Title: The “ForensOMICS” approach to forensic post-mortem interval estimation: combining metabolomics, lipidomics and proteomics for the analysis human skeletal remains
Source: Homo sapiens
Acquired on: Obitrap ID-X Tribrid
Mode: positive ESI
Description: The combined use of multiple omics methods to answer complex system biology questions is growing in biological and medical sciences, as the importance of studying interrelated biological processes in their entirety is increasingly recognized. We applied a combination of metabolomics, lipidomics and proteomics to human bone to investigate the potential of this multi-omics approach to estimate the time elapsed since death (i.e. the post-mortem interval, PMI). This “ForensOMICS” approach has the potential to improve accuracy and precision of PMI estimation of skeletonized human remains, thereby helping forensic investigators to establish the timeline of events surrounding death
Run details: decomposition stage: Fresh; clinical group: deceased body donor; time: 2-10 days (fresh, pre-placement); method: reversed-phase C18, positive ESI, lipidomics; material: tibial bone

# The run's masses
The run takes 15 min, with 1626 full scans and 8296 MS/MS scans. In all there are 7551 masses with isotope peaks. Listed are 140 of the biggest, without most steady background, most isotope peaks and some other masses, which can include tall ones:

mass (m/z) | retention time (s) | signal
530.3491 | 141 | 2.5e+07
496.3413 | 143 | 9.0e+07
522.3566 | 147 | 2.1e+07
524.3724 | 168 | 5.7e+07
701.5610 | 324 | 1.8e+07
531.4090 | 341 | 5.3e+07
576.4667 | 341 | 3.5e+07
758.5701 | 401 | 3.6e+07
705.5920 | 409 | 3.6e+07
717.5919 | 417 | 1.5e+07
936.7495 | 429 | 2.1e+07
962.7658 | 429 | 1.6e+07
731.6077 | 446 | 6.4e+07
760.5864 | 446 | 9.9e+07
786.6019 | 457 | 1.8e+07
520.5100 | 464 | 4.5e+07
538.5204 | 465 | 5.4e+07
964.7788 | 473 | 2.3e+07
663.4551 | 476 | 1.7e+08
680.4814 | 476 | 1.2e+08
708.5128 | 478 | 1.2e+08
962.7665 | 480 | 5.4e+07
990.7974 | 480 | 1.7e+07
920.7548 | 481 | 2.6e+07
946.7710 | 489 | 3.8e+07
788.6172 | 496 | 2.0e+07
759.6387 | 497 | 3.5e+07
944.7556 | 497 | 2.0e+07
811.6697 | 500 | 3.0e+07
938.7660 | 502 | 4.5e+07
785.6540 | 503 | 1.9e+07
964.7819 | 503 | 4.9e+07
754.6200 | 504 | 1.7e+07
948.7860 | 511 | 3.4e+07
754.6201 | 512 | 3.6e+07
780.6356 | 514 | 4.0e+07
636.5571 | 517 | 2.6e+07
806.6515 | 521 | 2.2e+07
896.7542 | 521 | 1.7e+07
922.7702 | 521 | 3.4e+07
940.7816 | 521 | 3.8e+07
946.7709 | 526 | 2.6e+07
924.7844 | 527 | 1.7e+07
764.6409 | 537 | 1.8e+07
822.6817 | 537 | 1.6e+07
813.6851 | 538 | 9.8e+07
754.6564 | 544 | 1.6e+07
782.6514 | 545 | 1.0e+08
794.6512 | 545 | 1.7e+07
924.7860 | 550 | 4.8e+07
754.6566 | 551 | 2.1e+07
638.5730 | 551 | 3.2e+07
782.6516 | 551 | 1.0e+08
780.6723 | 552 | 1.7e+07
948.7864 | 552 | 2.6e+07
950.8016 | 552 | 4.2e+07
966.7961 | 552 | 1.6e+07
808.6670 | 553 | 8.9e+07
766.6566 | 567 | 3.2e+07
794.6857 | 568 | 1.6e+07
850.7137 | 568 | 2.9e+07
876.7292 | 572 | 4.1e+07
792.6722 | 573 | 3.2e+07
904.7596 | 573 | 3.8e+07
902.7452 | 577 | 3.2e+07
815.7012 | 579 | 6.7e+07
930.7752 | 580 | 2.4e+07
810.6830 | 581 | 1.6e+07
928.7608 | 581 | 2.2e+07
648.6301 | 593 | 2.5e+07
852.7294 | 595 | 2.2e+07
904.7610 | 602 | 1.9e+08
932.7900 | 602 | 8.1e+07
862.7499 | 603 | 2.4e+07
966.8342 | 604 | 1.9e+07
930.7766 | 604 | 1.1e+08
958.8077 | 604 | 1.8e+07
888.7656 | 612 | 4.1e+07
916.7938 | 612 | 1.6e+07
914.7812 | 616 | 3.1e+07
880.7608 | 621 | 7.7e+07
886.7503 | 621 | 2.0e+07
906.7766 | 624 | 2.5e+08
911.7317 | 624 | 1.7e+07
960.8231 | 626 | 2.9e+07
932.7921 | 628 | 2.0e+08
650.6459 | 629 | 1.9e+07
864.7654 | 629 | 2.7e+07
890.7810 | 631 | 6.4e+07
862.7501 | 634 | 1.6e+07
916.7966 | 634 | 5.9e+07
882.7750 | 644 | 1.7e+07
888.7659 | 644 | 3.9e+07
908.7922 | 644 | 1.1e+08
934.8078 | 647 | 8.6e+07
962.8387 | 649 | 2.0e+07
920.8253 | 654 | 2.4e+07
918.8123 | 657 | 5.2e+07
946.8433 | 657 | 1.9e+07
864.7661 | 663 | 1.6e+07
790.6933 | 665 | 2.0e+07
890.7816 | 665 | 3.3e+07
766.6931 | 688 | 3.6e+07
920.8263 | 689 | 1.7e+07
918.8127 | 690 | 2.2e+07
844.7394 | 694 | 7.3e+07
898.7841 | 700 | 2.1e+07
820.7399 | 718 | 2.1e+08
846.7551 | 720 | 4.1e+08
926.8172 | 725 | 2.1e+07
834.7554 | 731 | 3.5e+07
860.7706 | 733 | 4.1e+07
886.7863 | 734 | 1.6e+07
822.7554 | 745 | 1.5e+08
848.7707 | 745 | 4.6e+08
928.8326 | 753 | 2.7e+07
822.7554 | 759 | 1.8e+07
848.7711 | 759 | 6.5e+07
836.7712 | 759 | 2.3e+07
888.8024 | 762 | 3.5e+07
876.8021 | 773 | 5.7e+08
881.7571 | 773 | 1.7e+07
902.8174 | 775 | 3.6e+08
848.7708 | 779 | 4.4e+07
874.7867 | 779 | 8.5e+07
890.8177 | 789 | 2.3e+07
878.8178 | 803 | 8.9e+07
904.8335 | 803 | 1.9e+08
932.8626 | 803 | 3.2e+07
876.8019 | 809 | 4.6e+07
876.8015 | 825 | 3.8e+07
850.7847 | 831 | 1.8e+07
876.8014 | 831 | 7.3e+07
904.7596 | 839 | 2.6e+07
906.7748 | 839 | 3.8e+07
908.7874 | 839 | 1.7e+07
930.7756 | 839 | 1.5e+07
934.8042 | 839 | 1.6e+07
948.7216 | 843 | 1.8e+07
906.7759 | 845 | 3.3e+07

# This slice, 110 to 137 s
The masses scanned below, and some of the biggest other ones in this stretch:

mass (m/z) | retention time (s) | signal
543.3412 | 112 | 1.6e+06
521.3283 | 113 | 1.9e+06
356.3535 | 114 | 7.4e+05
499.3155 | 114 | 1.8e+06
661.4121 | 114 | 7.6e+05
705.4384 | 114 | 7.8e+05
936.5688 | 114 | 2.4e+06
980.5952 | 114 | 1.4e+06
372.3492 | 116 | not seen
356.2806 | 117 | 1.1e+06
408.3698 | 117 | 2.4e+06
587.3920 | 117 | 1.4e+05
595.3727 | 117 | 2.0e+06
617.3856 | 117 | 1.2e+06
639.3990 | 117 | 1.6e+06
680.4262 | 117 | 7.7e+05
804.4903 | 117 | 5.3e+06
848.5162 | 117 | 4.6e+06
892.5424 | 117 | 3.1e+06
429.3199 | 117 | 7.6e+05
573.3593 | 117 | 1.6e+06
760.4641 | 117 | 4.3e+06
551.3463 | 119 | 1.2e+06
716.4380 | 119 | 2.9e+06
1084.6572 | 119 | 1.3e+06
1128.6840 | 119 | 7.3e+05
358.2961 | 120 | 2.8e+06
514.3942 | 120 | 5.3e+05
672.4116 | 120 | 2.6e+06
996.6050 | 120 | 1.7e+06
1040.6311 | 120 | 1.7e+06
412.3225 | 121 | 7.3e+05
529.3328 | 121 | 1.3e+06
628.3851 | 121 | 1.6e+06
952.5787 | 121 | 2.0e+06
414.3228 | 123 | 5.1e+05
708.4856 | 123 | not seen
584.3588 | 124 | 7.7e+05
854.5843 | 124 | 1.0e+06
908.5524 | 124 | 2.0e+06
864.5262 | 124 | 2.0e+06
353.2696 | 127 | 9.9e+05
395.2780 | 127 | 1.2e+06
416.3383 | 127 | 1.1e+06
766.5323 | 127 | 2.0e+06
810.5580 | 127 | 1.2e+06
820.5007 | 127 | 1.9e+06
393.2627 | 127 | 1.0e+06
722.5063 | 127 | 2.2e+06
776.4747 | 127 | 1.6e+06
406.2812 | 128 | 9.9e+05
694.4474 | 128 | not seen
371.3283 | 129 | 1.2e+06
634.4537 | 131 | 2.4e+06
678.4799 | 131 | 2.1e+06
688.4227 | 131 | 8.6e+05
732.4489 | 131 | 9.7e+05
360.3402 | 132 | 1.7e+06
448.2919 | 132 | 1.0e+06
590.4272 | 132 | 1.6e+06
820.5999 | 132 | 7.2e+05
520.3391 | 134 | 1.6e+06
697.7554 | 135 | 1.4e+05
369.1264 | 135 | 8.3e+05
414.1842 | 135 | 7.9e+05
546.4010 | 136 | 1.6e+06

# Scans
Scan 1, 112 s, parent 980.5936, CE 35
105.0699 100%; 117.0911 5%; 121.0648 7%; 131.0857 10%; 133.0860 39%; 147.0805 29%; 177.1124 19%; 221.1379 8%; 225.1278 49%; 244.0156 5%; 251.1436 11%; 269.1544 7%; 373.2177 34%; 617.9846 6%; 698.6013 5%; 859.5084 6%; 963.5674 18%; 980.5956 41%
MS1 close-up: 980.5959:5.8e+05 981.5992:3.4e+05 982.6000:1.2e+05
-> Tentative composition C47H91KNO17+. Another ion of the same compound would help confirm this.
Annotated peaks: m/z 105.0699 C8H9+ | m/z 117.0911 C6H13O2+ | m/z 121.0648 C8H9O+ | m/z 131.0857 C10H11+ | m/z 147.0805 C10H11O+ | m/z 177.1124 C8H17O4+ | m/z 221.1379 C10H21O5+ | m/z 225.1278 C16H17O+ | m/z 251.1436 C18H19O+ | m/z 269.1544 C18H21O2+ | m/z 373.2177 C26H29O2+ | m/z 963.5674 C47H88KO17+ loss of NH3 | m/z 980.5956 precursor

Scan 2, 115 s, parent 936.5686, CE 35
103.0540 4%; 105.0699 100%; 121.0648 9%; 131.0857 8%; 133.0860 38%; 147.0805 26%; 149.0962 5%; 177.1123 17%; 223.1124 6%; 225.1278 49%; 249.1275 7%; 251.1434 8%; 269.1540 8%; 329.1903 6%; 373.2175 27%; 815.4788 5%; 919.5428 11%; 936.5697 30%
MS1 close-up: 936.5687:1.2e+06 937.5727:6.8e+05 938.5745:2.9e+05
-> Tentative composition C45H87KNO16+. Another ion of the same compound would help confirm this.
Annotated peaks: m/z 103.0540 C8H7+ | m/z 105.0699 C8H9+ | m/z 121.0648 C8H9O+ | m/z 131.0857 C10H11+ | m/z 147.0805 C10H11O+ | m/z 149.0962 C10H13O+ | m/z 177.1123 C8H17O4+ | m/z 223.1124 C16H15O+ | m/z 225.1278 C16H17O+ | m/z 249.1275 C18H17O+ | m/z 251.1434 C18H19O+ | m/z 269.1540 C18H21O2+ | m/z 329.1903 C24H25O+ | m/z 373.2175 C26H29O2+ | m/z 919.5428 C45H84KO16+ loss of NH3 | m/z 936.5697 precursor

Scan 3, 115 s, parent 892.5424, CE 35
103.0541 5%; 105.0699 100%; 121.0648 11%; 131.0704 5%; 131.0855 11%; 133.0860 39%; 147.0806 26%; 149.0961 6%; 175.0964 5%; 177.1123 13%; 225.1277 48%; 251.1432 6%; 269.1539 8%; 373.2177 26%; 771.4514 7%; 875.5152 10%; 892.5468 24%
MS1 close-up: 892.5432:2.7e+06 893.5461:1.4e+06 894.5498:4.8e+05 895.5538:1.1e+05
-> Tentative composition C48H78NO14+.
Annotated peaks: m/z 103.0541 C8H7+ | m/z 105.0699 C8H9+ | m/z 121.0648 C8H9O+ | m/z 131.0704 C6H11O3+ | m/z 131.0855 C10H11+ | m/z 147.0806 C10H11O+ | m/z 149.0961 C10H13O+ | m/z 175.0964 C8H15O4+ | m/z 225.1277 C16H17O+ | m/z 251.1432 C18H19O+ | m/z 269.1539 C18H21O2+ | m/z 373.2177 C26H29O2+ | m/z 771.4514 C40H67O14+ | m/z 875.5152 C48H75O14+ loss of NH3 | m/z 892.5468 precursor
Candidates for C48H74O14 [M+NH4]+, with the chance of each: CC(c1ccccc1)c1ccc(OCCOCCOCCOCCOCCOCCOCCOCCOCCOCCOCCOCCOCCO)c(C(C)c2ccccc2)c1, p=0.23 | none of these, p=0.77

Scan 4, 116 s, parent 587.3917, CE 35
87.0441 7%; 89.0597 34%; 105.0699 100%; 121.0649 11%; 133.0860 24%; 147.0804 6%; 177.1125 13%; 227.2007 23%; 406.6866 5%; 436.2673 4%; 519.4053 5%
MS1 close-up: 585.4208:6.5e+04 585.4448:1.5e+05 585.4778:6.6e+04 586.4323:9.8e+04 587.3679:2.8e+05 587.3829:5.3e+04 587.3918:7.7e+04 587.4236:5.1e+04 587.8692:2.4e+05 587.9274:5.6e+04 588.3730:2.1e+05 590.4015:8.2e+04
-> Low-mass fragments fit 121.0649 C8H9O+, 105.0699 C8H9+, 89.0597 C4H9O2+, 87.0441 C4H7O2+. Often a marker: 89.0597 (polyethylene glycol unit); isomers are possible. Formula candidates: C33H56NaO7+, score 0.13. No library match. The spectrum may be mixed.

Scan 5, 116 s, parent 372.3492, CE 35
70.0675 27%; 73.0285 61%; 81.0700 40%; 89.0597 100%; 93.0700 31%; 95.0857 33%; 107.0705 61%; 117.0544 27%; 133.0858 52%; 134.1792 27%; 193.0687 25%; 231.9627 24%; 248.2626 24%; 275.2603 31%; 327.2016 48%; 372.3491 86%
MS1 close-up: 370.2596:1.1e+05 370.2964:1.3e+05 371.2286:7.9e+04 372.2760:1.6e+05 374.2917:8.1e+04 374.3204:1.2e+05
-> Low-mass fragments fit 117.0544 C5H9O3+, 107.0705 C4H11O3+, 95.0857 C7H11+, 93.0700 C7H9+, 89.0597 C4H9O2+, 81.0700 C6H9+, 73.0285 C3H5O2+. Often a marker: 89.0597 (polyethylene glycol unit); isomers are possible. No formula scored well. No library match.

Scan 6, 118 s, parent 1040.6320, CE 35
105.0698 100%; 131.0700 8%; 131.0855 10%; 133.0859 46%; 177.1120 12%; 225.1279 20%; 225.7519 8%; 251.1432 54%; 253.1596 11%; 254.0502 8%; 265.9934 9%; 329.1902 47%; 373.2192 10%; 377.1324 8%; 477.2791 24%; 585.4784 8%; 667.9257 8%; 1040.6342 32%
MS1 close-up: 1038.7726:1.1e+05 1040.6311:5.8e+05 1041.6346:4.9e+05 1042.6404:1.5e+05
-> Low-mass fragments fit 131.0855 C10H11+, 105.0698 C8H9+. No formula scored well. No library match.

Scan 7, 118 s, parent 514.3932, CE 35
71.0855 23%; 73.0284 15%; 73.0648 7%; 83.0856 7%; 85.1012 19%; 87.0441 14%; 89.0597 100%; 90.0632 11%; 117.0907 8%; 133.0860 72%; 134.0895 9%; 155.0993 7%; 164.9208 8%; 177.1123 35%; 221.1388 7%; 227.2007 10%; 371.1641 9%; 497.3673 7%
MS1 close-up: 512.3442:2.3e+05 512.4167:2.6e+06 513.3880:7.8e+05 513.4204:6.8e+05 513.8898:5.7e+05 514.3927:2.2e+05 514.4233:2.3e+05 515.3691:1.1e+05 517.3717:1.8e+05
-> Tentatively CCCCCCCCCOCCOCCOCCOCCOCCOCCOCCOCCO (C25H52O9, [M+NH4]+). Likely class: Organooxygen compounds. This scan alone may not settle the call. The spectrum may be mixed.
Annotated peaks: m/z 71.0855 C5H11+ | m/z 73.0284 C3H5O2+ | m/z 73.0648 C4H9O+ | m/z 83.0856 C6H11+ | m/z 85.1012 C6H13+ | m/z 87.0441 C4H7O2+ | m/z 89.0597 C4H9O2+ | m/z 117.0907 C6H13O2+ | m/z 177.1123 C8H17O4+ | m/z 221.1388 C10H21O5+ | m/z 227.2007 C14H27O2+ | m/z 497.3673 C25H53O9+ loss of NH3
Candidates for C25H52O9 [M+NH4]+, with the chance of each: CCCCCCCCCOCCOCCOCCOCCOCCOCCOCCOCCO, p=0.55 | none of these, p=0.45

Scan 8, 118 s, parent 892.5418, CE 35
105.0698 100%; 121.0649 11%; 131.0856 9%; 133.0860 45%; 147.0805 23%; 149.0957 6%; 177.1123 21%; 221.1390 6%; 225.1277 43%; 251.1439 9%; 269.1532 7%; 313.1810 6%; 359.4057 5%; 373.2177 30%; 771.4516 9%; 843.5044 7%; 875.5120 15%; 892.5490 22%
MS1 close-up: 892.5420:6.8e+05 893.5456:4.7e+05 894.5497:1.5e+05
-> Tentative composition C43H83KNO15+. Another ion of the same compound would help confirm this.
Annotated peaks: m/z 105.0698 C8H9+ | m/z 121.0649 C8H9O+ | m/z 131.0856 C10H11+ | m/z 147.0805 C10H11O+ | m/z 149.0957 C10H13O+ | m/z 177.1123 C8H17O4+ | m/z 221.1390 C10H21O5+ | m/z 225.1277 C16H17O+ | m/z 251.1439 C18H19O+ | m/z 269.1532 C18H21O2+ | m/z 313.1810 C20H25O3+ | m/z 373.2177 C26H29O2+ | m/z 771.4516 C35H72KO15+ | m/z 875.5120 C43H80KO15+ loss of NH3 | m/z 892.5490 precursor

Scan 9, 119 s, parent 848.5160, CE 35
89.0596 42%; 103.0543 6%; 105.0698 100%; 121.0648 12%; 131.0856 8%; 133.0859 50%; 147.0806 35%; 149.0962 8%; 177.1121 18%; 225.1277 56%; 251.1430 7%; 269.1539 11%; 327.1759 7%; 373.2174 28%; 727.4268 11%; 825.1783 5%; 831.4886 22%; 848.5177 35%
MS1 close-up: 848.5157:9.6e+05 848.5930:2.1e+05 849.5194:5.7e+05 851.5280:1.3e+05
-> Tentative composition C46H74NO13+.
Annotated peaks: m/z 103.0543 C8H7+ | m/z 105.0698 C8H9+ | m/z 121.0648 C8H9O+ | m/z 131.0856 C10H11+ | m/z 147.0806 C10H11O+ | m/z 149.0962 C10H13O+ | m/z 225.1277 C16H17O+ | m/z 251.1430 C18H19O+ | m/z 269.1539 C18H21O2+ | m/z 373.2174 C26H29O2+ | m/z 727.4268 C38H63O13+ | m/z 831.4886 C46H71O13+ loss of NH3 | m/z 848.5177 precursor

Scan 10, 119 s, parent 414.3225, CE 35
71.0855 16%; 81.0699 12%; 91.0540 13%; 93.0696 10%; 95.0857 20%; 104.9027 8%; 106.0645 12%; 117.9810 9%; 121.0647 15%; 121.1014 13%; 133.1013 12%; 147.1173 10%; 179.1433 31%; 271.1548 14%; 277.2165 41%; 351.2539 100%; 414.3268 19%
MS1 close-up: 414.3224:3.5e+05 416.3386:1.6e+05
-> Tentative composition C23H44NO5+. This scan alone may not settle the call.
Annotated peaks: m/z 71.0855 C5H11+ | m/z 81.0699 C6H9+ | m/z 91.0540 C7H7+ | m/z 93.0696 C7H9+ | m/z 95.0857 C7H11+ | m/z 106.0645 C7H8N+ | m/z 121.0647 C8H9O+ | m/z 147.1173 C11H15+ | m/z 179.1433 C12H19O+ | m/z 271.1548 C14H23O5+ | m/z 351.2539 C21H35O4+

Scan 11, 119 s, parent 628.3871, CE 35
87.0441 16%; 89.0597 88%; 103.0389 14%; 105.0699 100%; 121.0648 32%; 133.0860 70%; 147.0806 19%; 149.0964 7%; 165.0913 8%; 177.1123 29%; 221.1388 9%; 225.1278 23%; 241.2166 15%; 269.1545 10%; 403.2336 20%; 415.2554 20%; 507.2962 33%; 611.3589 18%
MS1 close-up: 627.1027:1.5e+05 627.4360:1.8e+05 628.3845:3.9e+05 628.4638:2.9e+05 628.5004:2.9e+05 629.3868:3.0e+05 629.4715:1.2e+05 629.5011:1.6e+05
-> Tentative composition C36H54NO8+. The spectrum may be mixed.
Annotated peaks: m/z 87.0441 C4H7O2+ | m/z 103.0389 C4H7O3+ | m/z 105.0699 C8H9+ | m/z 121.0648 C8H9O+ | m/z 147.0806 C10H11O+ | m/z 149.0964 C10H13O+ | m/z 165.0913 C10H13O2+ | m/z 225.1278 C16H17O+ | m/z 241.2166 C15H29O2+ | m/z 269.1545 C18H21O2+ | m/z 403.2336 C20H35O8+ | m/z 415.2554 C21H37NO7+• | m/z 507.2962 C28H43O8+ | m/z 611.3589 C36H51O8+ loss of NH3

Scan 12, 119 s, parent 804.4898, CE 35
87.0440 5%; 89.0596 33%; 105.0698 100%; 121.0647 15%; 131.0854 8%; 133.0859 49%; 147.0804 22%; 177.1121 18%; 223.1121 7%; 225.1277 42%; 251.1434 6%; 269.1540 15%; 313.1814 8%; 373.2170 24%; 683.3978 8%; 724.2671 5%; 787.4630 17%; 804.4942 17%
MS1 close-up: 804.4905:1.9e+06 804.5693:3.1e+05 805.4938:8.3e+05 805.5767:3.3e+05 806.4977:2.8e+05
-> Ion C44H70NO12+, likely [M+NH4]+ of C44H66O12; structure open.
Annotated peaks: m/z 87.0440 C4H7O2+ | m/z 105.0698 C8H9+ | m/z 121.0647 C8H9O+ | m/z 131.0854 C10H11+ | m/z 147.0804 C10H11O+ | m/z 223.1121 C16H15O+ | m/z 225.1277 C16H17O+ | m/z 251.1434 C18H19O+ | m/z 269.1540 C18H21O2+ | m/z 373.2170 C26H29O2+ | m/z 683.3978 C36H59O12+ | m/z 787.4630 C44H67O12+ loss of NH3 | m/z 804.4942 precursor

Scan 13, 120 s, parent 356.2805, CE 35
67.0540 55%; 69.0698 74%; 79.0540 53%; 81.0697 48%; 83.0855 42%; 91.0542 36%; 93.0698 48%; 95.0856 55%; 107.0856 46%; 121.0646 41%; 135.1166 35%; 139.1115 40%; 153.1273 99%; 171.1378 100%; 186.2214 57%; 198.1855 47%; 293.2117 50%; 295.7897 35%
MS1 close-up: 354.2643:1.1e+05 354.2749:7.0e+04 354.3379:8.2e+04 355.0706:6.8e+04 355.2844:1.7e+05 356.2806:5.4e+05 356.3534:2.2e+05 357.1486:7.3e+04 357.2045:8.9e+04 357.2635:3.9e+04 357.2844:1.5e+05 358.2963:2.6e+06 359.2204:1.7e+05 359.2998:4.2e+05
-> Tentative composition C20H38NO4+. This scan alone may not settle the call.
Annotated peaks: m/z 67.0540 C5H7+ | m/z 69.0698 C5H9+ | m/z 79.0540 C6H7+ | m/z 81.0697 C6H9+ | m/z 83.0855 C6H11+ | m/z 91.0542 C7H7+ | m/z 93.0698 C7H9+ | m/z 95.0856 C7H11+ | m/z 107.0856 C8H11+ | m/z 121.0646 C8H9O+ | m/z 139.1115 C9H15O+ | m/z 153.1273 C10H17O+ | m/z 171.1378 C10H19O2+ | m/z 186.2214 C12H28N+ | m/z 198.1855 C12H24NO+ | m/z 293.2117 C18H29O3+

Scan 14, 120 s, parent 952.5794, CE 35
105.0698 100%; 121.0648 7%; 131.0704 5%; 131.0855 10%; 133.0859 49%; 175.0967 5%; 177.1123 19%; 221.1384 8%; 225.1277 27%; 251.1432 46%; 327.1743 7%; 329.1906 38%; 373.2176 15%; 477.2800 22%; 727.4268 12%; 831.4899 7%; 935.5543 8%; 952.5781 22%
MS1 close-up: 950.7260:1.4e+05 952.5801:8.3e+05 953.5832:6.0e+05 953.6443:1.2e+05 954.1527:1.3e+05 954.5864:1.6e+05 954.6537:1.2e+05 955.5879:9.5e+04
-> Low-mass fragments fit 131.0855 C10H11+, 131.0704 C6H11O3+, 121.0648 C8H9O+, 105.0698 C8H9+. No formula scored well. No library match.

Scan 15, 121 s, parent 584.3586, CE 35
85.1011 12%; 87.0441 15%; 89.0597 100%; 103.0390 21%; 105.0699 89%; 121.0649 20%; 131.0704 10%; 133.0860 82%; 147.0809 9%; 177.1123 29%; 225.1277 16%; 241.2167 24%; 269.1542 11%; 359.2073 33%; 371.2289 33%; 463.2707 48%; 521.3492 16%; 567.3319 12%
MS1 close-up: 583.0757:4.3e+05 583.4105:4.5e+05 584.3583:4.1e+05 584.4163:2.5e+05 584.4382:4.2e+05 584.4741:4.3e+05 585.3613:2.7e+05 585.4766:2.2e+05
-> Formula candidates: C34H50NO7+, score 0.90. Under C34H50NO7+: fragment formulas: 567.3319 C34H47O7+, 463.2707 C26H39O7+, 359.2073 C18H31O7+, 269.1542 C18H21O2+, 241.2167 C15H29O2+, 225.1277 C16H17O+, 147.0809 C10H11O+, 131.0704 C6H11O3+, 121.0649 C8H9O+, 105.0699 C8H9+, 103.0390 C4H7O3+, 87.0441 C4H7O2+, 85.1011 C6H13+. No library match. The spectrum may be mixed.

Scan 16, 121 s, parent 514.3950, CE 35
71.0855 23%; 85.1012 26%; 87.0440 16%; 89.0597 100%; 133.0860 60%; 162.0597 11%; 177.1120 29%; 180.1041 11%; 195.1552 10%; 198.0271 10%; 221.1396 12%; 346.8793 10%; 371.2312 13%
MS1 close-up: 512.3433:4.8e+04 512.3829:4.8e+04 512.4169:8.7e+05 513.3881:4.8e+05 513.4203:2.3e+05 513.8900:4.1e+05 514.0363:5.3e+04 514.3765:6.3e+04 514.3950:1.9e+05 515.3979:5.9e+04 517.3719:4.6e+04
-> Tentatively CCCCCCCCCOCCOCCOCCOCCOCCOCCOCCOCCO or a related isomer (C25H52O9, [M+NH4]+). Likely class: Organooxygen compounds. The spectrum may be mixed.
Annotated peaks: m/z 71.0855 C5H11+ | m/z 85.1012 C6H13+ | m/z 87.0440 C4H7O2+ | m/z 89.0597 C4H9O2+ | m/z 177.1120 C8H17O4+
Candidates for C25H52O9 [M+NH4]+, with the chance of each: CCCCCCCCCOCCOCCOCCOCCOCCOCCOCCOCCO, p=0.27 | CC(C)CCCCCCOCCOCCOCCOCCOCCOCCOCCOCCO (in silico), p=0.03 | none of these, p=0.70

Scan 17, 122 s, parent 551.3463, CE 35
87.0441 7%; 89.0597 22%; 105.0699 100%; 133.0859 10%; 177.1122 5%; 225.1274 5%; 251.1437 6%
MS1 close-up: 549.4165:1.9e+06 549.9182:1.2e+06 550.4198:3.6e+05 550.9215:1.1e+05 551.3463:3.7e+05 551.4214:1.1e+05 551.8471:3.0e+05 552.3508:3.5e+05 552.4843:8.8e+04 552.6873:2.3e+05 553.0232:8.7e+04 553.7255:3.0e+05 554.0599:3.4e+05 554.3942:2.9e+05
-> Low-mass fragments fit 105.0699 C8H9+, 89.0597 C4H9O2+, 87.0441 C4H7O2+. Often a marker: 89.0597 (polyethylene glycol unit); isomers are possible. No formula scored well. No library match. The spectrum may be mixed.

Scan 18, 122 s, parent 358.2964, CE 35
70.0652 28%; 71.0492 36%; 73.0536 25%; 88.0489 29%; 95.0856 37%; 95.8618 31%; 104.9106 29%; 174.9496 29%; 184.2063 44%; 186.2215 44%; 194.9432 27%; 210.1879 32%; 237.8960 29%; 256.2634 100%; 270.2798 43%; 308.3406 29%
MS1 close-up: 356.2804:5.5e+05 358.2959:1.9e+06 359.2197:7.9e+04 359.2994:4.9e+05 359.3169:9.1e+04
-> Tentative composition C20H40NO4+.
Annotated peaks: m/z 70.0652 C4H8N+ | m/z 71.0492 C4H7O+ | m/z 95.0856 C7H11+ | m/z 184.2063 C12H26N+ | m/z 186.2215 C12H28N+ | m/z 256.2634 C16H34NO+ | m/z 270.2798 C17H36NO+ loss of C3H4O3

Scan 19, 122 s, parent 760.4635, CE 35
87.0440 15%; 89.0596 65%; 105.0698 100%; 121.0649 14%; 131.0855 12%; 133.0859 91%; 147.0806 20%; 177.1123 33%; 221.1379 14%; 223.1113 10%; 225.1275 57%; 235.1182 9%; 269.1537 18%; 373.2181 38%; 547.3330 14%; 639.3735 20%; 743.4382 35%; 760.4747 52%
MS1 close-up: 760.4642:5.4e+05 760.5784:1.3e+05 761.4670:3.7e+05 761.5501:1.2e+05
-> Tentative composition C37H71KNO12+. Another ion of the same compound would help confirm this.
Annotated peaks: m/z 87.0440 C4H7O2+ | m/z 89.0596 C4H9O2+ | m/z 105.0698 C8H9+ | m/z 121.0649 C8H9O+ | m/z 131.0855 C10H11+ | m/z 147.0806 C10H11O+ | m/z 177.1123 C8H17O4+ | m/z 221.1379 C10H21O5+ | m/z 223.1113 C16H15O+ | m/z 225.1275 C16H17O+ | m/z 235.1182 C10H19O6+ | m/z 269.1537 C18H21O2+ | m/z 373.2181 C24H32KN+• | m/z 547.3330 C27H49NO10+• | m/z 639.3735 C29H60KO12+

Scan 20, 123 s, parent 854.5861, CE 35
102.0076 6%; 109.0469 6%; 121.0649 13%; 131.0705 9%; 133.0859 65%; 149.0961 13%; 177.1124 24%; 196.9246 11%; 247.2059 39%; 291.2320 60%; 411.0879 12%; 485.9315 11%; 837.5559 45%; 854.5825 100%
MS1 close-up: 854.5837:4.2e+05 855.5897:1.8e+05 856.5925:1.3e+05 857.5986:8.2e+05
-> Tentatively CCCCCCCCCc1ccc(OCCOCCOCCOCCOCCOCCOCCOCCOCCOCCOCCOCCOCCOCCO)cc1 (C43H80O15, [M+NH4]+).
Annotated peaks: m/z 121.0649 C8H9O+ | m/z 131.0705 C6H11O3+ | m/z 149.0961 C10H13O+ | m/z 177.1124 C8H17O4+ | m/z 247.2059 C17H27O+ | m/z 291.2320 C19H31O2+ | m/z 837.5559 C43H81O15+ loss of NH3 | m/z 854.5825 precursor
Candidates for C43H80O15 [M+NH4]+, with the chance of each: CCCCCCCCCc1ccc(OCCOCCOCCOCCOCCOCCOCCOCCOCCOCCOCCOCCOCCOCCO)cc1, p=0.61 | CCC(C)CCC(CC)c1ccc(OCCOCCOCCOCCOCCOCCOCCOCCOCCOCCOCCOCCOCCOCCO)cc1, p=0.03 | none of these, p=0.36

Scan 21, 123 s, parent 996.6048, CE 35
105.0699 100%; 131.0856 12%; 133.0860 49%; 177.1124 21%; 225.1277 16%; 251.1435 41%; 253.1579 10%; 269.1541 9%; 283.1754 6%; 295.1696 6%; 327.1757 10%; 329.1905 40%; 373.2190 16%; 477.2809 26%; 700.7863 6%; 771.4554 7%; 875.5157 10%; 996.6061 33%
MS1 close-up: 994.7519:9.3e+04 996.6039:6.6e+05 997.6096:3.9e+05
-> Low-mass fragments fit 131.0856 C10H11+, 105.0699 C8H9+. No formula scored well. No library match.

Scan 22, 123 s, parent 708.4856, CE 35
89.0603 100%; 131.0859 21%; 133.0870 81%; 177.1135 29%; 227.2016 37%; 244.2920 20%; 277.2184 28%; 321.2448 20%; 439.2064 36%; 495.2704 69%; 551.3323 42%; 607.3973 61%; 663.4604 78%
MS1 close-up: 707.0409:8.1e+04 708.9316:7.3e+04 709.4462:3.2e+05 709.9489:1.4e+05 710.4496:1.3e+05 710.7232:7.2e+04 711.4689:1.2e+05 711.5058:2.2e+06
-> Low-mass fragments fit 131.0859 C10H11+, 89.0603 C4H9O2+. Often a marker: 89.0603 (polyethylene glycol unit); isomers are possible. No formula scored well. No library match.

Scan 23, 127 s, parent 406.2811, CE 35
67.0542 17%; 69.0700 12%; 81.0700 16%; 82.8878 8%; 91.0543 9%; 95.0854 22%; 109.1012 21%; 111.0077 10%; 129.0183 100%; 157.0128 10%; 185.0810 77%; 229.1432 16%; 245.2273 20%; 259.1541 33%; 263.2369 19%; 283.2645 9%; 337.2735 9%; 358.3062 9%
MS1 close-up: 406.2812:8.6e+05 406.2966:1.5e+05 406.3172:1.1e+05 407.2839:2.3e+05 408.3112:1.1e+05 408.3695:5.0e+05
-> Ion C20H40NO7+, likely [M+NH4]+ of C20H36O7; structure open. Likely class: Carboxylic acids and derivatives. This scan alone may not settle the call.
Annotated peaks: m/z 67.0542 C5H7+ | m/z 69.0700 C5H9+ | m/z 81.0700 C6H9+ | m/z 91.0543 C7H7+ | m/z 95.0854 C7H11+ | m/z 109.1012 C8H13+ | m/z 111.0077 C5H3O3+ | m/z 129.0183 C5H5O4+ | m/z 157.0128 C6H5O5+ | m/z 185.0810 C9H13O4+ | m/z 229.1432 C12H21O4+ | m/z 245.2273 C18H29+ | m/z 259.1541 C13H23O5+ | m/z 263.2369 C18H31O+
Candidates for C20H36O7 [M+NH4]+, with the chance of each: CCCCCCOC(=O)C(O)(CC(=O)OCCCC)CC(=O)OCCCC, p=0.25 | CCCCCCOC(=O)CC(O)(CC(=O)OCCCC)C(=O)OCCCC (in silico), p=0.13 | tributyl 2-ethoxypropane-1,2,3-tricarboxylate, CCCCOC(=O)CC(CC(=O)OCCCC)(OCC)C(=O)OCCCC, p=0.03 | none of these, p=0.59

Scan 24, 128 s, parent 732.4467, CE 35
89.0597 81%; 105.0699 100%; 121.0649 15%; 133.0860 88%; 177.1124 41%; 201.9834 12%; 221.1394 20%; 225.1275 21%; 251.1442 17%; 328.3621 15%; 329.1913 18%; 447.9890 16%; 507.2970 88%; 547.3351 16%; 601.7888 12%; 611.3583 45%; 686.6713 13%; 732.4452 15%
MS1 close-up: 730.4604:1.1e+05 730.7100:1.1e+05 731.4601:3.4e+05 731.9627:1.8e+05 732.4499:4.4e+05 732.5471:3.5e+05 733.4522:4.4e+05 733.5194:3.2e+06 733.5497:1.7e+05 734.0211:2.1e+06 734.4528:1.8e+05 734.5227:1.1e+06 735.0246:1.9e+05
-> Low-mass fragments fit 121.0649 C8H9O+, 105.0699 C8H9+, 89.0597 C4H9O2+. Often a marker: 89.0597 (polyethylene glycol unit); isomers are possible. No formula scored well. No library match. The spectrum may be mixed.

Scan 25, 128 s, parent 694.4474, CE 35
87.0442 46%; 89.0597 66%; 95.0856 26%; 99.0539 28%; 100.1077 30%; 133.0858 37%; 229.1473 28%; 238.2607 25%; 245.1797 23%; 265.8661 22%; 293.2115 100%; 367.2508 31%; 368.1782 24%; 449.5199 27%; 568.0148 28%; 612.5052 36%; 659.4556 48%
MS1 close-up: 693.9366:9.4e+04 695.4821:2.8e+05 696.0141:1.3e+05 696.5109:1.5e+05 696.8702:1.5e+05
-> Low-mass fragments fit 95.0856 C7H11+, 89.0597 C4H9O2+, 87.0442 C4H7O2+. Often a marker: 89.0597 (polyethylene glycol unit); isomers are possible. No formula scored well. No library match.

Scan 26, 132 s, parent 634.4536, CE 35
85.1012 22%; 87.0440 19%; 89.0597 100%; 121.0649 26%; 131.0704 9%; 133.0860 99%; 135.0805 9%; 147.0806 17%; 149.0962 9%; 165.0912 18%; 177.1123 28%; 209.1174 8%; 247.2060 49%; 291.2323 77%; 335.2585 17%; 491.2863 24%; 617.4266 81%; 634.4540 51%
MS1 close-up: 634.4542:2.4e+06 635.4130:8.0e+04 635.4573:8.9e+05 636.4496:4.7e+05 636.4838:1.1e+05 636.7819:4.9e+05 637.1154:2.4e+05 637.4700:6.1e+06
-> Formula C33H60O10, ion [M+NH4]+. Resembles Nonoxynol-9 (CCCCCCCCCc1ccc(OCCOCCOCCOCCOCCOCCOCCOCCOCCO)cc1) but not peak for peak; possibly an isomer.
Annotated peaks: m/z 85.1012 C6H13+ | m/z 87.0440 C4H7O2+ | m/z 89.0597 C4H9O2+ | m/z 121.0649 C8H9O+ | m/z 131.0704 C6H11O3+ | m/z 135.0805 C9H11O+ | m/z 147.0806 C10H11O+ | m/z 149.0962 C10H13O+ | m/z 165.0912 C10H13O2+ | m/z 177.1123 C8H17O4+ | m/z 209.1174 C12H17O3+ | m/z 247.2060 C17H27O+ | m/z 291.2323 C19H31O2+ | m/z 335.2585 C21H35O3+ | m/z 491.2863 C24H43O10+ | m/z 617.4266 C33H61O10+ loss of NH3 | m/z 634.4540 precursor

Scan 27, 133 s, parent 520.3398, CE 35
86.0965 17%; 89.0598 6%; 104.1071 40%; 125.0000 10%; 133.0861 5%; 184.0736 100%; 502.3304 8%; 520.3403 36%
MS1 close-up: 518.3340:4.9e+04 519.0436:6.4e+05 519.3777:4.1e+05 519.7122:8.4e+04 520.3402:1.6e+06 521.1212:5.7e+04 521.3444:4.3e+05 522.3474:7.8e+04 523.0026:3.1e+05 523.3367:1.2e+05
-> LPC 18:2, C26H50NO7P, [M+H]+; lysophosphatidylcholine by its class-specific fragments.
Annotated peaks: m/z 86.0965 C5H12N+ | m/z 104.1071 C5H14NO+ | m/z 125.0000 C2H6O4P+ | m/z 184.0736 C5H15NO4P+ | m/z 502.3304 C26H49NO6P+ loss of H2O | m/z 520.3403 precursor

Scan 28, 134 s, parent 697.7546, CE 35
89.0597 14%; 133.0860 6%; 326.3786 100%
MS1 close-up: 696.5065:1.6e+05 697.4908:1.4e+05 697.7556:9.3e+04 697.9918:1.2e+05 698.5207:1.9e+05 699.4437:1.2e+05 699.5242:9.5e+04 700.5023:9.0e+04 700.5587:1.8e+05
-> Low-mass fragments fit 89.0597 C4H9O2+. No formula scored well. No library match. The spectrum may be mixed.

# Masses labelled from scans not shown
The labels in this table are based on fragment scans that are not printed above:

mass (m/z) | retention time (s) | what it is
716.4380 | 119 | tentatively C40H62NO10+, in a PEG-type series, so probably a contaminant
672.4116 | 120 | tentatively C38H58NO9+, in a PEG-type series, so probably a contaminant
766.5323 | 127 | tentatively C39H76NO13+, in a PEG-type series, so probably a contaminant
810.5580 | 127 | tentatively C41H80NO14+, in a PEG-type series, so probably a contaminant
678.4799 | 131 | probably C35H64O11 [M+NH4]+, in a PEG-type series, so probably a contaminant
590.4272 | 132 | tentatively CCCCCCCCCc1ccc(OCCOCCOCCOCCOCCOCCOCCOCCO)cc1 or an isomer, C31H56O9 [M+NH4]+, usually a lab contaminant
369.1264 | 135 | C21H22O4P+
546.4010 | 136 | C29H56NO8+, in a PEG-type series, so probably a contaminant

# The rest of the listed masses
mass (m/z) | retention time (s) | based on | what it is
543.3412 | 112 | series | probably a PEG-type polymer or detergent, one of a series with steps of C2H4O
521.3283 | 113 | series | probably a PEG-type polymer or detergent, one of a series with steps of C2H4O
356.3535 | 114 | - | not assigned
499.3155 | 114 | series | probably a PEG-type polymer or detergent, one of a series with steps of C2H4O
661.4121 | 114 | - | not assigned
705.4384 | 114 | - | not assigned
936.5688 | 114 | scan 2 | tentatively C45H87KNO16+, in a PEG-type series, so probably a contaminant
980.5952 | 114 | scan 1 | tentatively C47H91KNO17+, in a PEG-type series, so probably a contaminant
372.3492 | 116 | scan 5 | not assigned
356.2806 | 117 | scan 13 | tentatively C20H38NO4+
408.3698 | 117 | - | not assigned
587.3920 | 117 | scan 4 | not assigned
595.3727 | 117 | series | probably a PEG-type polymer or detergent, one of a series with steps of C2H4O
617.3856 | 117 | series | probably a PEG-type polymer or detergent, one of a series with steps of C2H4O
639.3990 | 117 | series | probably a PEG-type polymer or detergent, one of a series with steps of C2H4O
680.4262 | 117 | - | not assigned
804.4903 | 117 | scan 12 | probably C44H66O12 [M+NH4]+, in a PEG-type series, so probably a contaminant
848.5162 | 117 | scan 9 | tentatively C46H74NO13+, in a PEG-type series, so probably a contaminant
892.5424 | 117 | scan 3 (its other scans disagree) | tentatively C48H78NO14+, in a PEG-type series, so probably a contaminant
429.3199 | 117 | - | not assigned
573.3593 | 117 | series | probably a PEG-type polymer or detergent, one of a series with steps of C2H4O
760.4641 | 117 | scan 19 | tentatively C37H71KNO12+, in a PEG-type series, so probably a contaminant
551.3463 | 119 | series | probably a PEG-type polymer or detergent, one of a series with steps of C2H4O
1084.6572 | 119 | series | probably a PEG-type polymer or detergent, one of a series with steps of C2H4O
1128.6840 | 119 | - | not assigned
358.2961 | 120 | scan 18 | tentatively C20H40NO4+
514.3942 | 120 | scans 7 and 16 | tentatively CCCCCCCCCOCCOCCOCCOCCOCCOCCOCCOCCO, C25H52O9 [M+NH4]+ (the spectrum may be mixed), usually a lab contaminant
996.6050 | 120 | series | probably a PEG-type polymer or detergent, one of a series with steps of C2H4O
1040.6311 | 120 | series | probably a PEG-type polymer or detergent, one of a series with steps of C2H4O
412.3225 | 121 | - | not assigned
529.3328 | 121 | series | probably a PEG-type polymer or detergent, one of a series with steps of C2H4O
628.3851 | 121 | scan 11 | tentatively C36H54NO8+ (the spectrum may be mixed), in a PEG-type series, so probably a contaminant
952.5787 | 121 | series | probably a PEG-type polymer or detergent, one of a series with steps of C2H4O
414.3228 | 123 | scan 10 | tentatively C23H44NO5+
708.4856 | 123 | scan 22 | not assigned
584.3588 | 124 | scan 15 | not assigned
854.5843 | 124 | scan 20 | tentatively CCCCCCCCCc1ccc(OCCOCCOCCOCCOCCOCCOCCOCCOCCOCCOCCOCCOCCOCCO)cc1, C43H80O15 [M+NH4]+, usually a lab contaminant
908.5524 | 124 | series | probably a PEG-type polymer or detergent, one of a series with steps of C2H4O
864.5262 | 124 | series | probably a PEG-type polymer or detergent, one of a series with steps of C2H4O
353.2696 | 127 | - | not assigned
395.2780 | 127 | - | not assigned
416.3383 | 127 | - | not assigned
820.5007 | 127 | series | probably a PEG-type polymer or detergent, one of a series with steps of C2H4O
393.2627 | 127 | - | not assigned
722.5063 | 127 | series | probably a PEG-type polymer or detergent, one of a series with steps of C2H4O
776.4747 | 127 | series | probably a PEG-type polymer or detergent, one of a series with steps of C2H4O
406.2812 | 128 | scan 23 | probably C20H36O7 [M+NH4]+
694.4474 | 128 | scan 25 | not assigned
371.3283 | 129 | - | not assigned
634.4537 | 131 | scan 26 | tentatively Nonoxynol-9 or an isomer, C33H60O10 [M+NH4]+, usually a lab contaminant
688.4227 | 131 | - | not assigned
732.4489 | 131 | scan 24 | not assigned
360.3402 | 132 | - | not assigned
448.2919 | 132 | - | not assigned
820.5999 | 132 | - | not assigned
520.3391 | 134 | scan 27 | LPC 18:2, C26H50NO7P [M+H]+
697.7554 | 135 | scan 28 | not assigned
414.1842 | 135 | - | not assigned